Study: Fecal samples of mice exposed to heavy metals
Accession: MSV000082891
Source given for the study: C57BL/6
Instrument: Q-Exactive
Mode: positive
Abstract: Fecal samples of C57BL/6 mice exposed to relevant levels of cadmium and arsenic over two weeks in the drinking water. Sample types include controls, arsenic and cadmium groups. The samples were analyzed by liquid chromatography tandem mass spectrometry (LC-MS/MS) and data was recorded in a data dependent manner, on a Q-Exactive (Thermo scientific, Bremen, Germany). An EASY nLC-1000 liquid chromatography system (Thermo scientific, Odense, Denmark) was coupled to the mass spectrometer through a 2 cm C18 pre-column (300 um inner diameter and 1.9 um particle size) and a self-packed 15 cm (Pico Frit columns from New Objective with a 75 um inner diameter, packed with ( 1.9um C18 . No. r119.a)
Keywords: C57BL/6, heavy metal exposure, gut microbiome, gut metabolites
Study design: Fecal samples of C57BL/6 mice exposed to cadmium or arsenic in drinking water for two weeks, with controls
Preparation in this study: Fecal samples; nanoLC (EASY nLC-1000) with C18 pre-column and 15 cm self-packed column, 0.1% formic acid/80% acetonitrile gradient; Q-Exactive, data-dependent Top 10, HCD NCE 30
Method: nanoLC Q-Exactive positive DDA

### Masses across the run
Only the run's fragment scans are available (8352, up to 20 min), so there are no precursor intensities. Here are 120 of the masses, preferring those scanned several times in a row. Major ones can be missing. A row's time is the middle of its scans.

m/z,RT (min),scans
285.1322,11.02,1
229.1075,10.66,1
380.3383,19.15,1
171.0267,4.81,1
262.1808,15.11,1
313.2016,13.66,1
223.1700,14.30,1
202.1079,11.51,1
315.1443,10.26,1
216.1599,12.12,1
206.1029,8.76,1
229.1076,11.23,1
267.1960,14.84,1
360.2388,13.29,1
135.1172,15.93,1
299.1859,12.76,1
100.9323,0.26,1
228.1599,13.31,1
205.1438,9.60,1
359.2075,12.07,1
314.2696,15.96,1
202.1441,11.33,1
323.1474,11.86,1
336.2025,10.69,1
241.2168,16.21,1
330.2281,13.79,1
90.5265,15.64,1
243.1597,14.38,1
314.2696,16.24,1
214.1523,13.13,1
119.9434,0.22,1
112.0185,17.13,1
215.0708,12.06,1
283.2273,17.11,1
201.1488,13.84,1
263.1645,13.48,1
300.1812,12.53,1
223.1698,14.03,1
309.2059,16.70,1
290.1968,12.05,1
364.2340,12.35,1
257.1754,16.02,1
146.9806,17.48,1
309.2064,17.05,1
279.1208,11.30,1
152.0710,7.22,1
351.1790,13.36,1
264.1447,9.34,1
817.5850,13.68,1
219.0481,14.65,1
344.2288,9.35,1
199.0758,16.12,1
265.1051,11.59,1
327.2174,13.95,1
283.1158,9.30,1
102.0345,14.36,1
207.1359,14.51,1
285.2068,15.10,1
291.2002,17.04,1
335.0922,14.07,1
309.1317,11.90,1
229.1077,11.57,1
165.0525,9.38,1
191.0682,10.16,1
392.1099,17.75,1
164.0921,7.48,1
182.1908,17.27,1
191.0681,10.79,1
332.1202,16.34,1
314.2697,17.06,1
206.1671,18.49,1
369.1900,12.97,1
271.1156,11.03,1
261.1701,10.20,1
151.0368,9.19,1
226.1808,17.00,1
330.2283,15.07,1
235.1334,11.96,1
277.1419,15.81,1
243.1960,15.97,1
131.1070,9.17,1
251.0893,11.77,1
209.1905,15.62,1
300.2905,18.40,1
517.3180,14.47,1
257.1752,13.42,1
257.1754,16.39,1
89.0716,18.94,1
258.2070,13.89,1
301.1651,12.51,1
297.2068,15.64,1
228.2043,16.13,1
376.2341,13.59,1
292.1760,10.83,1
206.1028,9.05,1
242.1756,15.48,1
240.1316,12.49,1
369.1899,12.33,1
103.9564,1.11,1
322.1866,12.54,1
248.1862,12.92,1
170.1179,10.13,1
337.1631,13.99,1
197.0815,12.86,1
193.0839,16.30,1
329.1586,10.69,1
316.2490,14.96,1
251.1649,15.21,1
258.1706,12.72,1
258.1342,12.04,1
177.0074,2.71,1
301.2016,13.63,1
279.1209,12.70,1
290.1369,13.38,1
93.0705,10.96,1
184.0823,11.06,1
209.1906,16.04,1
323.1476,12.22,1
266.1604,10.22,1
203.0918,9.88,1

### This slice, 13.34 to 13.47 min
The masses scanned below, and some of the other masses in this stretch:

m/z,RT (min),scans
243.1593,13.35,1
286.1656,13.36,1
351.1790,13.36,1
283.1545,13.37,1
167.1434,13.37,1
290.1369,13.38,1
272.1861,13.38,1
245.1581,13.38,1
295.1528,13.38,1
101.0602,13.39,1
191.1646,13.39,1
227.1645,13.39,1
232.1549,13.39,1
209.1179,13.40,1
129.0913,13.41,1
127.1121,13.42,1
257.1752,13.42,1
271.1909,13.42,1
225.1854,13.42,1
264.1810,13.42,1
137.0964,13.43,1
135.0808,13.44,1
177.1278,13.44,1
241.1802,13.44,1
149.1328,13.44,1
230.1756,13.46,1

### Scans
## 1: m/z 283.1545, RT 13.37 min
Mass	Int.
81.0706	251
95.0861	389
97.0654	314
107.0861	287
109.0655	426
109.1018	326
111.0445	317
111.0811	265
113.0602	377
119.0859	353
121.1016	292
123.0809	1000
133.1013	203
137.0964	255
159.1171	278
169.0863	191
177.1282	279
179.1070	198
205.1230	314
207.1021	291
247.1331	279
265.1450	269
Composition C15H23O5+; not identified further.
Fragment ions: 81.0706 = C6H9+; 95.0861 = C7H11+ (C8H12O5 lost); 97.0654 = C6H9O+ (C9H14O4 lost); 107.0861 = C8H11+ (C7H12O5 lost); 109.0655 = C7H9O+ (C8H14O4 lost); 109.1018 = C8H13+ (C7H10O5 lost); 111.0445 = C6H7O2+ (C9H16O3 lost); 111.0811 = C7H11O+ (C8H12O4 lost); 113.0602 = C6H9O2+ (C9H14O3 lost); 119.0859 = C9H11+ (C6H12O5 lost); 121.1016 = C9H13+ (C6H10O5 lost); 133.1013 = C10H13+ (C5H10O5 lost); 137.0964 = C9H13O+ (C6H10O4 lost); 159.1171 = C12H15+ (C3H8O5 lost); 169.0863 = C9H13O3+ (C6H10O2 lost); 177.1282 = C12H17O+ (C3H6O4 lost); 179.1070 = C11H15O2+ (C4H8O3 lost); 205.1230 = C13H17O2+ (C2H6O3 lost); 207.1021 = C12H15O3+ (C3H8O2 lost); 247.1331 = C15H19O3+ (2 H2O lost); 265.1450 = C15H21O4+ (H2O lost)

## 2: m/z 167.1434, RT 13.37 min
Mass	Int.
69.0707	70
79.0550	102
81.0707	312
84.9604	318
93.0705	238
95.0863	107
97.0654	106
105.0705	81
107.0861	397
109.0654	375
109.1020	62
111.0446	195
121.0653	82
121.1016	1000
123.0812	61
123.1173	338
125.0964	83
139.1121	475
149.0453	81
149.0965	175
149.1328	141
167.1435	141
Composition C11H19O+; not identified further.
Fragment ions: 69.0707 = C5H9+ (C6H10O lost); 79.0550 = C6H7+ (C5H12O lost); 81.0707 = C6H9+ (C5H10O lost); 93.0705 = C7H9+ (C4H10O lost); 95.0863 = C7H11+ (C4H8O lost); 97.0654 = C6H9O+ (C5H10 lost); 105.0705 = C8H9+; 107.0861 = C8H11+ (C3H8O lost); 109.0654 = C7H9O+ (C4H10 lost); 109.1020 = C8H13+ (C3H6O lost); 121.1016 = C9H13+ (C2H6O lost); 123.1173 = C9H15+ (C2H4O lost); 125.0964 = C8H13O+ (C3H6 lost); 139.1121 = C9H15O+ (C2H4 lost); 149.1328 = C11H17+ (H2O lost); 167.1435 = C11H19O+ (precursor)

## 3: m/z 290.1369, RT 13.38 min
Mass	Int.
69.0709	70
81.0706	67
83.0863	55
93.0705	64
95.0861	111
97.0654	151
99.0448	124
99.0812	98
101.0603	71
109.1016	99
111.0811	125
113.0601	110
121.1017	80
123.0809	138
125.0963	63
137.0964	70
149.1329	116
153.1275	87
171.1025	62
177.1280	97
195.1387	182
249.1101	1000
Best ion formula, uncertain: C14H21NNaO4+.
Fragment ions: 69.0709 = C5H9+; 81.0706 = C6H9+; 83.0863 = C6H11+; 93.0705 = C7H9+ (C7H12NNaO4 lost); 95.0861 = C7H11+ (C7H10NNaO4 lost); 97.0654 = C6H9O+ (C8H12NNaO3 lost); 99.0448 = C5H7O2+ (C9H14NNaO2 lost); 99.0812 = C6H11O+ (C8H10NNaO3 lost); 101.0603 = C5H9O2+ (C9H12NNaO2 lost); 109.1016 = C8H13+ (C6H8NNaO4 lost); 111.0811 = C7H11O+ (C7H10NNaO3 lost); 113.0601 = C6H9O2+ (C8H12NNaO2 lost); 121.1017 = C9H13+ (C5H8NNaO4 lost); 125.0963 = C8H13O+ (C6H8NNaO3 lost); 137.0964 = C9H13O+ (C5H8NNaO3 lost); 149.1329 = C11H17+ (C3H4NNaO4 lost); 153.1275 = C10H17O+ (C4H4NNaO3 lost); 171.1025 = C9H15O3+ (C5H6NNaO lost); 177.1280 = C12H17O+ (C2H4NNaO3 lost); 195.1387 = C12H19O2+ (C2H2NNaO2 lost); 249.1101 = C12H18NaO4+ (C2H3N lost)

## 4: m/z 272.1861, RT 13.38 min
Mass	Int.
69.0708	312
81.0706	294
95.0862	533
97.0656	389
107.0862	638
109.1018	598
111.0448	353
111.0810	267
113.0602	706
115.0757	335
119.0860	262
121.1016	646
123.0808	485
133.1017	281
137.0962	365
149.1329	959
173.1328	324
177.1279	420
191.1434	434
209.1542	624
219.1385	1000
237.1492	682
Composition C14H26NO4+; not identified further.
Fragment ions: 69.0708 = C5H9+; 81.0706 = C6H9+ (C8H17NO4 lost); 95.0862 = C7H11+ (C7H15NO4 lost); 97.0656 = C6H9O+ (C8H17NO3 lost); 107.0862 = C8H11+ (C6H15NO4 lost); 109.1018 = C8H13+ (C6H13NO4 lost); 111.0448 = C6H7O2+ (C8H19NO2 lost); 111.0810 = C7H11O+ (C7H15NO3 lost); 113.0602 = C6H9O2+ (C8H17NO2 lost); 115.0757 = C6H11O2+ (C8H15NO2 lost); 119.0860 = C9H11+; 121.1016 = C9H13+ (C5H13NO4 lost); 133.1017 = C10H13+; 137.0962 = C9H13O+ (C5H13NO3 lost); 149.1329 = C11H17+ (C3H9NO4 lost); 173.1328 = C13H17+; 177.1279 = C12H17O+; 191.1434 = C13H19O+; 209.1542 = C13H21O2+ (CH5NO2 lost); 219.1385 = C14H19O2+ (2 H2O + NH3 lost); 237.1492 = C14H21O3+ (H2O + NH3 lost)

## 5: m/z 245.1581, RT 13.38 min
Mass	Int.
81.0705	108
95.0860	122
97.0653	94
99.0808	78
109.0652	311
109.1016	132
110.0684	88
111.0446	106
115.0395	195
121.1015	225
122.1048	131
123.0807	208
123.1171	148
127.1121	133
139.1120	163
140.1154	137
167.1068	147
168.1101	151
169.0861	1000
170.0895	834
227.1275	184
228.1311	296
Losses from the precursor: NH3 to 228.1311. Fragments with one fitting formula: 123.1171 C9H15+, 109.1016 C8H13+, 95.0860 C7H11+, 81.0705 C6H9+. Formula: undetermined. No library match.

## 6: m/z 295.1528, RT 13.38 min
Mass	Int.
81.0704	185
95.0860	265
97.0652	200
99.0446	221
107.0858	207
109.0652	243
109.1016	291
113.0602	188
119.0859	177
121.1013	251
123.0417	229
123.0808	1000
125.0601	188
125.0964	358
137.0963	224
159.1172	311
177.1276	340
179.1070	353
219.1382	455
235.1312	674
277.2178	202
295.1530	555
Composition C14H24NaO5+; not identified further. Another ion of the same compound would help confirm this.
Fragment ions: 81.0704 = C6H9+; 95.0860 = C7H11+; 97.0652 = C6H9O+ (C8H15NaO4 lost); 99.0446 = C5H7O2+ (C9H17NaO3 lost); 107.0858 = C8H11+ (C6H13NaO5 lost); 109.0652 = C7H9O+ (C7H15NaO4 lost); 109.1016 = C8H13+ (C6H11NaO5 lost); 113.0602 = C6H9O2+ (C8H15NaO3 lost); 119.0859 = C9H11+; 121.1013 = C9H13+ (C5H11NaO5 lost); 123.0417 = C5H8NaO2+ (C9H16O3 lost); 125.0601 = C7H9O2+ (C7H15NaO3 lost); 125.0964 = C8H13O+ (C6H11NaO4 lost); 137.0963 = C9H13O+ (C5H11NaO4 lost); 159.1172 = C12H15+; 177.1276 = C12H17O+; 179.1070 = C11H15O2+; 219.1382 = C14H19O2+; 235.1312 = C12H20NaO3+ (C2H4O2 lost); 295.1530 = C14H24NaO5+ (precursor)

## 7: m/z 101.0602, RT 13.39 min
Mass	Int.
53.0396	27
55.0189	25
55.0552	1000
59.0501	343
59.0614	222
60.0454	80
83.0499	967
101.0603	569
Tentative: 5-valerolactone (C5H8O2, [M+H]+), O=C1CCCCO1, or a close isomer.
Fragment ions: 53.0396 = C4H5+ (CH4O2 lost); 55.0552 = C4H7+ (CH2O2 lost); 59.0501 = C3H7O+ (C2H2O lost); 83.0499 = C5H7O+ (H2O lost); 101.0603 = C5H9O2+ (precursor)

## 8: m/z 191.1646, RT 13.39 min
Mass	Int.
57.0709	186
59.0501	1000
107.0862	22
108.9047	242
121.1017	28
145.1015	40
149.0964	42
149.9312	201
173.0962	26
C10H23O3+; most likely C10H22O3 as [M+H]+. No structure assigned. Likely class: Organooxygen compounds.
Chance of each structure for C10H22O3 [M+H]+: 1-(1-butoxypropan-2-yloxy)propan-2-ol, CCCCOCC(C)OCC(C)O, p=19%; 2-(2-butoxypropoxy)propan-1-ol, CCCCOC(C)COC(C)CO, p=3%; not listed, p=78%
Fragment ions: 57.0709 = C4H9+ (C6H14O3 lost); 59.0501 = C3H7O+ (C7H16O2 lost)

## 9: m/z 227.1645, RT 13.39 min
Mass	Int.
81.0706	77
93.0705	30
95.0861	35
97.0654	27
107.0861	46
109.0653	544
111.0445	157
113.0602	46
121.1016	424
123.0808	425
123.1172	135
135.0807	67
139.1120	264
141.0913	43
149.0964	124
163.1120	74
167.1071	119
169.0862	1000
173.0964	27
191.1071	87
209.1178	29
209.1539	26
Composition C13H23O3+; not identified further.
Fragment ions: 81.0706 = C6H9+ (C7H14O3 lost); 107.0861 = C8H11+ (C5H12O3 lost); 109.0653 = C7H9O+ (C6H14O2 lost); 111.0445 = C6H7O2+ (C7H16O lost); 113.0602 = C6H9O2+ (C7H14O lost); 121.1016 = C9H13+ (C4H10O3 lost); 123.1172 = C9H15+ (C4H8O3 lost); 139.1120 = C9H15O+ (C4H8O2 lost); 141.0913 = C8H13O2+ (C5H10O lost); 149.0964 = C10H13O+; 163.1120 = C11H15O+; 167.1071 = C10H15O2+ (C3H8O lost); 169.0862 = C9H13O3+ (C4H10 lost)

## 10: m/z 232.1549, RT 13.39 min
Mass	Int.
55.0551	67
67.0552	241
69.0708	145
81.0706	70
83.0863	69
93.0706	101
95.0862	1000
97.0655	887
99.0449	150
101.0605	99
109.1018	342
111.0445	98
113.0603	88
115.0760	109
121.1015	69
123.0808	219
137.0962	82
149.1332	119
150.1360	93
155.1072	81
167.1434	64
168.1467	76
Composition C11H22NO4+; not identified further.
Fragment ions: 55.0551 = C4H7+ (C7H15NO4 lost); 67.0552 = C5H7+ (C6H15NO4 lost); 69.0708 = C5H9+ (C6H13NO4 lost); 81.0706 = C6H9+ (C5H13NO4 lost); 83.0863 = C6H11+ (C5H11NO4 lost); 93.0706 = C7H9+; 95.0862 = C7H11+ (C4H11NO4 lost); 97.0655 = C6H9O+ (C5H13NO3 lost); 99.0449 = C5H7O2+ (C6H15NO2 lost); 101.0605 = C5H9O2+ (C6H13NO2 lost); 109.1018 = C8H13+ (C3H9NO4 lost); 111.0445 = C6H7O2+; 113.0603 = C6H9O2+ (C5H13NO2 lost); 115.0760 = C6H11O2+ (C5H11NO2 lost); 121.1015 = C9H13+; 137.0962 = C9H13O+; 155.1072 = C9H15O2+ (C2H7NO2 lost)

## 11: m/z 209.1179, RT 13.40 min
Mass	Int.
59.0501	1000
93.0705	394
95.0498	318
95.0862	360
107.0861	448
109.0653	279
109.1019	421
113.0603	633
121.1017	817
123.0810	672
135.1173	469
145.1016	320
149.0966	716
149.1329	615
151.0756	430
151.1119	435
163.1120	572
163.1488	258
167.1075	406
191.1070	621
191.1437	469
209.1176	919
Composition C12H17O3+; not identified further.
Fragment ions: 59.0501 = C3H7O+ (C9H10O2 lost); 93.0705 = C7H9+ (C5H8O3 lost); 95.0498 = C6H7O+ (C6H10O2 lost); 95.0862 = C7H11+ (C5H6O3 lost); 107.0861 = C8H11+ (C4H6O3 lost); 109.0653 = C7H9O+ (C5H8O2 lost); 109.1019 = C8H13+ (C4H4O3 lost); 113.0603 = C6H9O2+ (C6H8O lost); 121.1017 = C9H13+ (C3H4O3 lost); 135.1173 = C10H15+ (C2H2O3 lost); 145.1016 = C11H13+ (CH2O2 + H2O lost); 149.0966 = C10H13O+ (C2H4O2 lost); 151.0756 = C9H11O2+ (C3H6O lost); 151.1119 = C10H15O+ (C2H2O2 lost); 163.1120 = C11H15O+ (CH2O2 lost); 167.1075 = C10H15O2+ (C2H2O lost); 191.1070 = C12H15O2+ (H2O lost); 209.1176 = C12H17O3+ (precursor)

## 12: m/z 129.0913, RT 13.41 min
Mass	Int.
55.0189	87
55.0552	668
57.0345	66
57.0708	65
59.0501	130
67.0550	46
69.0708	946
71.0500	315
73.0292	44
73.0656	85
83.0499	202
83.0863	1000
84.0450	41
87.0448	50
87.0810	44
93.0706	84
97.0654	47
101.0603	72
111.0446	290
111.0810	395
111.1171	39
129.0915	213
C7H13O2+; most likely C7H12O2 as [M+H]+. No structure assigned.
Fragment ions: 55.0189 = C3H3O+ (C4H10O lost); 55.0552 = C4H7+ (C3H6O2 lost); 57.0345 = C3H5O+ (C4H8O lost); 57.0708 = C4H9+ (C3H4O2 lost); 59.0501 = C3H7O+ (C4H6O lost); 67.0550 = C5H7+ (C2H6O2 lost); 69.0708 = C5H9+ (C2H4O2 lost); 71.0500 = C4H7O+ (C3H6O lost); 73.0292 = C3H5O2+ (C4H8 lost); 73.0656 = C4H9O+ (C3H4O lost); 83.0499 = C5H7O+ (C2H6O lost); 83.0863 = C6H11+ (CH2O2 lost); 87.0448 = C4H7O2+ (C3H6 lost); 87.0810 = C5H11O+ (C2H2O lost); 93.0706 = C7H9+ (2 H2O lost); 97.0654 = C6H9O+ (CH4O lost); 101.0603 = C5H9O2+ (C2H4 lost); 111.0810 = C7H11O+ (H2O lost); 129.0915 = C7H13O2+ (precursor)

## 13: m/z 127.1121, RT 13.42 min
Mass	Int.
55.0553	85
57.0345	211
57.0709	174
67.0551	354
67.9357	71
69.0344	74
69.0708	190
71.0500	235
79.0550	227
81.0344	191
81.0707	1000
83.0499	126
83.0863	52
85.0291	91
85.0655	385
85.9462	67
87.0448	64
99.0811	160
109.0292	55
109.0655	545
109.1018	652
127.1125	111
C8H15O+; most likely C8H14O as [M+H]+. No structure assigned.
Fragment ions: 55.0553 = C4H7+ (C4H8O lost); 57.0345 = C3H5O+ (C5H10 lost); 57.0709 = C4H9+ (C4H6O lost); 67.0551 = C5H7+ (C3H8O lost); 69.0344 = C4H5O+ (C4H10 lost); 69.0708 = C5H9+ (C3H6O lost); 71.0500 = C4H7O+ (C4H8 lost); 79.0550 = C6H7+; 81.0707 = C6H9+ (C2H6O lost); 83.0499 = C5H7O+ (C3H8 lost); 83.0863 = C6H11+ (C2H4O lost); 85.0655 = C5H9O+ (C3H6 lost); 99.0811 = C6H11O+ (C2H4 lost); 109.1018 = C8H13+ (H2O lost); 127.1125 = C8H15O+ (precursor)

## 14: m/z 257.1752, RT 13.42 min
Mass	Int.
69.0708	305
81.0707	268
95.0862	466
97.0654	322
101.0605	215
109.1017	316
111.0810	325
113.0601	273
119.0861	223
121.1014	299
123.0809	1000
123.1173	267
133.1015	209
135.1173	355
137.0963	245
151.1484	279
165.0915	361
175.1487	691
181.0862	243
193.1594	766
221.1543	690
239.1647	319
Composition C14H25O4+; not identified further.
Fragment ions: 69.0708 = C5H9+ (C9H16O4 lost); 81.0707 = C6H9+ (C8H16O4 lost); 95.0862 = C7H11+ (C7H14O4 lost); 97.0654 = C6H9O+ (C8H16O3 lost); 101.0605 = C5H9O2+ (C9H16O2 lost); 109.1017 = C8H13+ (C6H12O4 lost); 111.0810 = C7H11O+ (C7H14O3 lost); 113.0601 = C6H9O2+ (C8H16O2 lost); 119.0861 = C9H11+; 121.1014 = C9H13+ (C5H12O4 lost); 123.1173 = C9H15+ (C5H10O4 lost); 133.1015 = C10H13+; 135.1173 = C10H15+ (C4H10O4 lost); 137.0963 = C9H13O+ (C5H12O3 lost); 151.1484 = C11H19+ (C3H6O4 lost); 175.1487 = C13H19+; 193.1594 = C13H21O+ (CH2O2 + H2O lost); 221.1543 = C14H21O2+ (2 H2O lost); 239.1647 = C14H23O3+ (H2O lost)

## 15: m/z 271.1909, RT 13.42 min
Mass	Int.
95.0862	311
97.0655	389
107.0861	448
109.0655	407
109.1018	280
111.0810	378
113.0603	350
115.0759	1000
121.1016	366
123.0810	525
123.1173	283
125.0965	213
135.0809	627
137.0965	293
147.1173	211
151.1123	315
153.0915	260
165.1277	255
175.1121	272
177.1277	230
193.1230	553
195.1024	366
C15H27O4+; most likely C15H26O4 as [M+H]+. No structure assigned.
Fragment ions: 95.0862 = C7H11+ (C8H16O4 lost); 97.0655 = C6H9O+ (C9H18O3 lost); 107.0861 = C8H11+ (C7H16O4 lost); 109.0655 = C7H9O+ (C8H18O3 lost); 109.1018 = C8H13+ (C7H14O4 lost); 111.0810 = C7H11O+ (C8H16O3 lost); 113.0603 = C6H9O2+ (C9H18O2 lost); 115.0759 = C6H11O2+ (C9H16O2 lost); 121.1016 = C9H13+ (C6H14O4 lost); 123.1173 = C9H15+ (C6H12O4 lost); 125.0965 = C8H13O+ (C7H14O3 lost); 135.0809 = C9H11O+; 137.0965 = C9H13O+ (C6H14O3 lost); 147.1173 = C11H15+; 151.1123 = C10H15O+ (C5H12O3 lost); 153.0915 = C9H13O2+ (C6H14O2 lost); 165.1277 = C11H17O+ (C4H10O3 lost); 175.1121 = C12H15O+; 177.1277 = C12H17O+; 193.1230 = C12H17O2+

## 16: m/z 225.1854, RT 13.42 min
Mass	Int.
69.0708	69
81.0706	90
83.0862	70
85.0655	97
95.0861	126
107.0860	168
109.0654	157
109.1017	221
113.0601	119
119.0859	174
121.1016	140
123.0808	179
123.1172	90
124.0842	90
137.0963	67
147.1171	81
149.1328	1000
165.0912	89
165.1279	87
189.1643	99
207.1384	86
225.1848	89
Composition C14H25O2+; not identified further.
Fragment ions: 69.0708 = C5H9+ (C9H16O2 lost); 81.0706 = C6H9+ (C8H16O2 lost); 83.0862 = C6H11+ (C8H14O2 lost); 85.0655 = C5H9O+ (C9H16O lost); 95.0861 = C7H11+ (C7H14O2 lost); 107.0860 = C8H11+ (C6H14O2 lost); 109.0654 = C7H9O+ (C7H16O lost); 109.1017 = C8H13+ (C6H12O2 lost); 113.0601 = C6H9O2+ (C8H16 lost); 119.0859 = C9H11+; 121.1016 = C9H13+ (C5H12O2 lost); 123.1172 = C9H15+ (C5H10O2 lost); 137.0963 = C9H13O+ (C5H12O lost); 147.1171 = C11H15+; 149.1328 = C11H17+ (C3H8O2 lost); 165.1279 = C11H17O+ (C3H8O lost); 189.1643 = C14H21+ (2 H2O lost); 225.1848 = C14H25O2+ (precursor)

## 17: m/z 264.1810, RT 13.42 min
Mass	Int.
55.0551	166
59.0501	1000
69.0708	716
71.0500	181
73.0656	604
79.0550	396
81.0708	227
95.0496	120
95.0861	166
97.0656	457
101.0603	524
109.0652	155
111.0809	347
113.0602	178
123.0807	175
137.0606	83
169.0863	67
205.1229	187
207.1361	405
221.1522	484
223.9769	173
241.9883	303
C12H26NO5+; most likely C12H22O5 as [M+NH4]+. No structure assigned.
Fragment ions: 55.0551 = C4H7+; 59.0501 = C3H7O+; 69.0708 = C5H9+ (C7H17NO5 lost); 71.0500 = C4H7O+ (C8H19NO4 lost); 73.0656 = C4H9O+ (C8H17NO4 lost); 79.0550 = C6H7+; 81.0708 = C6H9+; 95.0496 = C6H7O+; 95.0861 = C7H11+; 97.0656 = C6H9O+; 101.0603 = C5H9O2+ (C7H17NO3 lost); 109.0652 = C7H9O+; 111.0809 = C7H11O+; 113.0602 = C6H9O2+; 137.0606 = C8H9O2+; 169.0863 = C9H13O3+

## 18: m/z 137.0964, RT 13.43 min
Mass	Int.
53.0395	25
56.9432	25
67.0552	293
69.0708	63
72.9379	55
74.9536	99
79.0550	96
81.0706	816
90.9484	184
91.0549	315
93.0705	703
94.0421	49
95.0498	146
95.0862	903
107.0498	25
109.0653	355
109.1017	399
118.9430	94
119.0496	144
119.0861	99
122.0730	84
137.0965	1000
Composition C9H13O+; not identified further.
Fragment ions: 67.0552 = C5H7+ (C4H6O lost); 69.0708 = C5H9+ (C4H4O lost); 79.0550 = C6H7+ (C3H6O lost); 81.0706 = C6H9+ (C3H4O lost); 91.0549 = C7H7+ (C2H6O lost); 93.0705 = C7H9+ (C2H4O lost); 95.0498 = C6H7O+ (C3H6 lost); 95.0862 = C7H11+ (C2H2O lost); 109.0653 = C7H9O+ (C2H4 lost); 109.1017 = C8H13+ (CO lost); 119.0861 = C9H11+ (H2O lost); 137.0965 = C9H13O+ (precursor)

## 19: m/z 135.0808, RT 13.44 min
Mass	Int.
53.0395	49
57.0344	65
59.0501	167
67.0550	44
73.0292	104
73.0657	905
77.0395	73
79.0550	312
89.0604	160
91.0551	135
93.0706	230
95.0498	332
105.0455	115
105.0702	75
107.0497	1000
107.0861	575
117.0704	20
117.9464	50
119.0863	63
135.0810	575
Composition C9H11O+; not identified further.
Fragment ions: 53.0395 = C4H5+ (C5H6O lost); 57.0344 = C3H5O+ (C6H6 lost); 59.0501 = C3H7O+ (C6H4 lost); 67.0550 = C5H7+ (C4H4O lost); 77.0395 = C6H5+ (C3H6O lost); 79.0550 = C6H7+ (C3H4O lost); 91.0551 = C7H7+ (C2H4O lost); 93.0706 = C7H9+ (C2H2O lost); 95.0498 = C6H7O+ (C3H4 lost); 105.0702 = C8H9+ (CH2O lost); 107.0497 = C7H7O+ (C2H4 lost); 107.0861 = C8H11+ (CO lost); 135.0810 = C9H11O+ (precursor)

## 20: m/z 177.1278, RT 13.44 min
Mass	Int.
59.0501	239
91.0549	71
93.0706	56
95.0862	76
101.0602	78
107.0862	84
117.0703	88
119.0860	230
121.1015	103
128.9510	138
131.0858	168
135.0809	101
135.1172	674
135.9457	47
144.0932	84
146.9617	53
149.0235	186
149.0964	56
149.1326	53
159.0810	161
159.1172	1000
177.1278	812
Composition C12H17O+; not identified further.
Fragment ions: 59.0501 = C3H7O+ (C9H10 lost); 91.0549 = C7H7+ (C5H10O lost); 93.0706 = C7H9+ (C5H8O lost); 95.0862 = C7H11+ (C5H6O lost); 107.0862 = C8H11+ (C4H6O lost); 117.0703 = C9H9+ (C3H8O lost); 119.0860 = C9H11+ (C3H6O lost); 121.1015 = C9H13+ (C3H4O lost); 131.0858 = C10H11+ (C2H6O lost); 135.0809 = C9H11O+ (C3H6 lost); 135.1172 = C10H15+ (C2H2O lost); 149.0964 = C10H13O+ (C2H4 lost); 149.1326 = C11H17+ (CO lost); 159.1172 = C12H15+ (H2O lost); 177.1278 = C12H17O+ (precursor)

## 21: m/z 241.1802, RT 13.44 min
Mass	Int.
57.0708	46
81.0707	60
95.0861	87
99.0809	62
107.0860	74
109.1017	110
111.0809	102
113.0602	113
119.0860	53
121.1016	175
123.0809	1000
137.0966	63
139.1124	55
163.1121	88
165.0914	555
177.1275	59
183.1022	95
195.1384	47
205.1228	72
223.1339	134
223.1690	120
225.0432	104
C14H25O3+; most likely C14H24O3 as [M+H]+. No structure assigned.
Fragment ions: 57.0708 = C4H9+ (C10H16O3 lost); 81.0707 = C6H9+ (C8H16O3 lost); 95.0861 = C7H11+ (C7H14O3 lost); 99.0809 = C6H11O+ (C8H14O2 lost); 107.0860 = C8H11+ (C6H14O3 lost); 109.1017 = C8H13+ (C6H12O3 lost); 111.0809 = C7H11O+ (C7H14O2 lost); 113.0602 = C6H9O2+ (C8H16O lost); 119.0860 = C9H11+; 121.1016 = C9H13+ (C5H12O3 lost); 137.0966 = C9H13O+ (C5H12O2 lost); 139.1124 = C9H15O+ (C5H10O2 lost); 163.1121 = C11H15O+; 177.1275 = C12H17O+; 183.1022 = C10H15O3+ (C4H10 lost); 195.1384 = C12H19O2+ (C2H6O lost)

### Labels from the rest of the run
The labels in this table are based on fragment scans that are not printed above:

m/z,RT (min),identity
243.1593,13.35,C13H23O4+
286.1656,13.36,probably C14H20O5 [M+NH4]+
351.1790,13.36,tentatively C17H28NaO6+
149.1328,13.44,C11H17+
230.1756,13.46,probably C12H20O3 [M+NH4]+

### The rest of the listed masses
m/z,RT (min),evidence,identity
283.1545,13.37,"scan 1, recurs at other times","C15H23O5+ (perhaps background, or a peak's tail)"
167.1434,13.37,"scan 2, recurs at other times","C11H19O+ (perhaps background, or a peak's tail)"
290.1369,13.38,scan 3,tentatively C14H21NNaO4+
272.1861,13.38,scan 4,C14H26NO4+
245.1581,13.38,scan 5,not assigned
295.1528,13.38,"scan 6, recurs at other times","probably C14H24NaO5+ (perhaps background, or a peak's tail)"
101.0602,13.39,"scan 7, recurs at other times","tentatively 5-valerolactone or an isomer, C5H8O2 [M+H]+ (perhaps background, or a peak's tail)"
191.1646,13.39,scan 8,probably C10H22O3 [M+H]+
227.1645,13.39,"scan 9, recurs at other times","C13H23O3+ (perhaps background, or a peak's tail)"
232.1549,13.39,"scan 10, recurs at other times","C11H22NO4+ (perhaps background, or a peak's tail)"
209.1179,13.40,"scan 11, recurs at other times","C12H17O3+ (perhaps background, or a peak's tail)"
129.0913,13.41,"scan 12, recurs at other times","probably C7H12O2 [M+H]+ (perhaps background, or a peak's tail)"
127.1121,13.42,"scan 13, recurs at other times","probably C8H14O [M+H]+ (perhaps background, or a peak's tail)"
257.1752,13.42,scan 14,C14H25O4+
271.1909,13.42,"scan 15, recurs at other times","probably C15H26O4 [M+H]+ (perhaps background, or a peak's tail)"
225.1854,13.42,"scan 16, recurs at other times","C14H25O2+ (perhaps background, or a peak's tail)"
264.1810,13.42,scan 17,probably C12H22O5 [M+NH4]+
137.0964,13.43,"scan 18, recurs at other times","C9H13O+ (perhaps background, or a peak's tail)"
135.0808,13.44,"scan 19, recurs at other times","C9H11O+ (perhaps background, or a peak's tail)"
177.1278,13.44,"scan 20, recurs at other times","C12H17O+ (perhaps background, or a peak's tail)"
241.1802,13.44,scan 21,probably C14H24O3 [M+H]+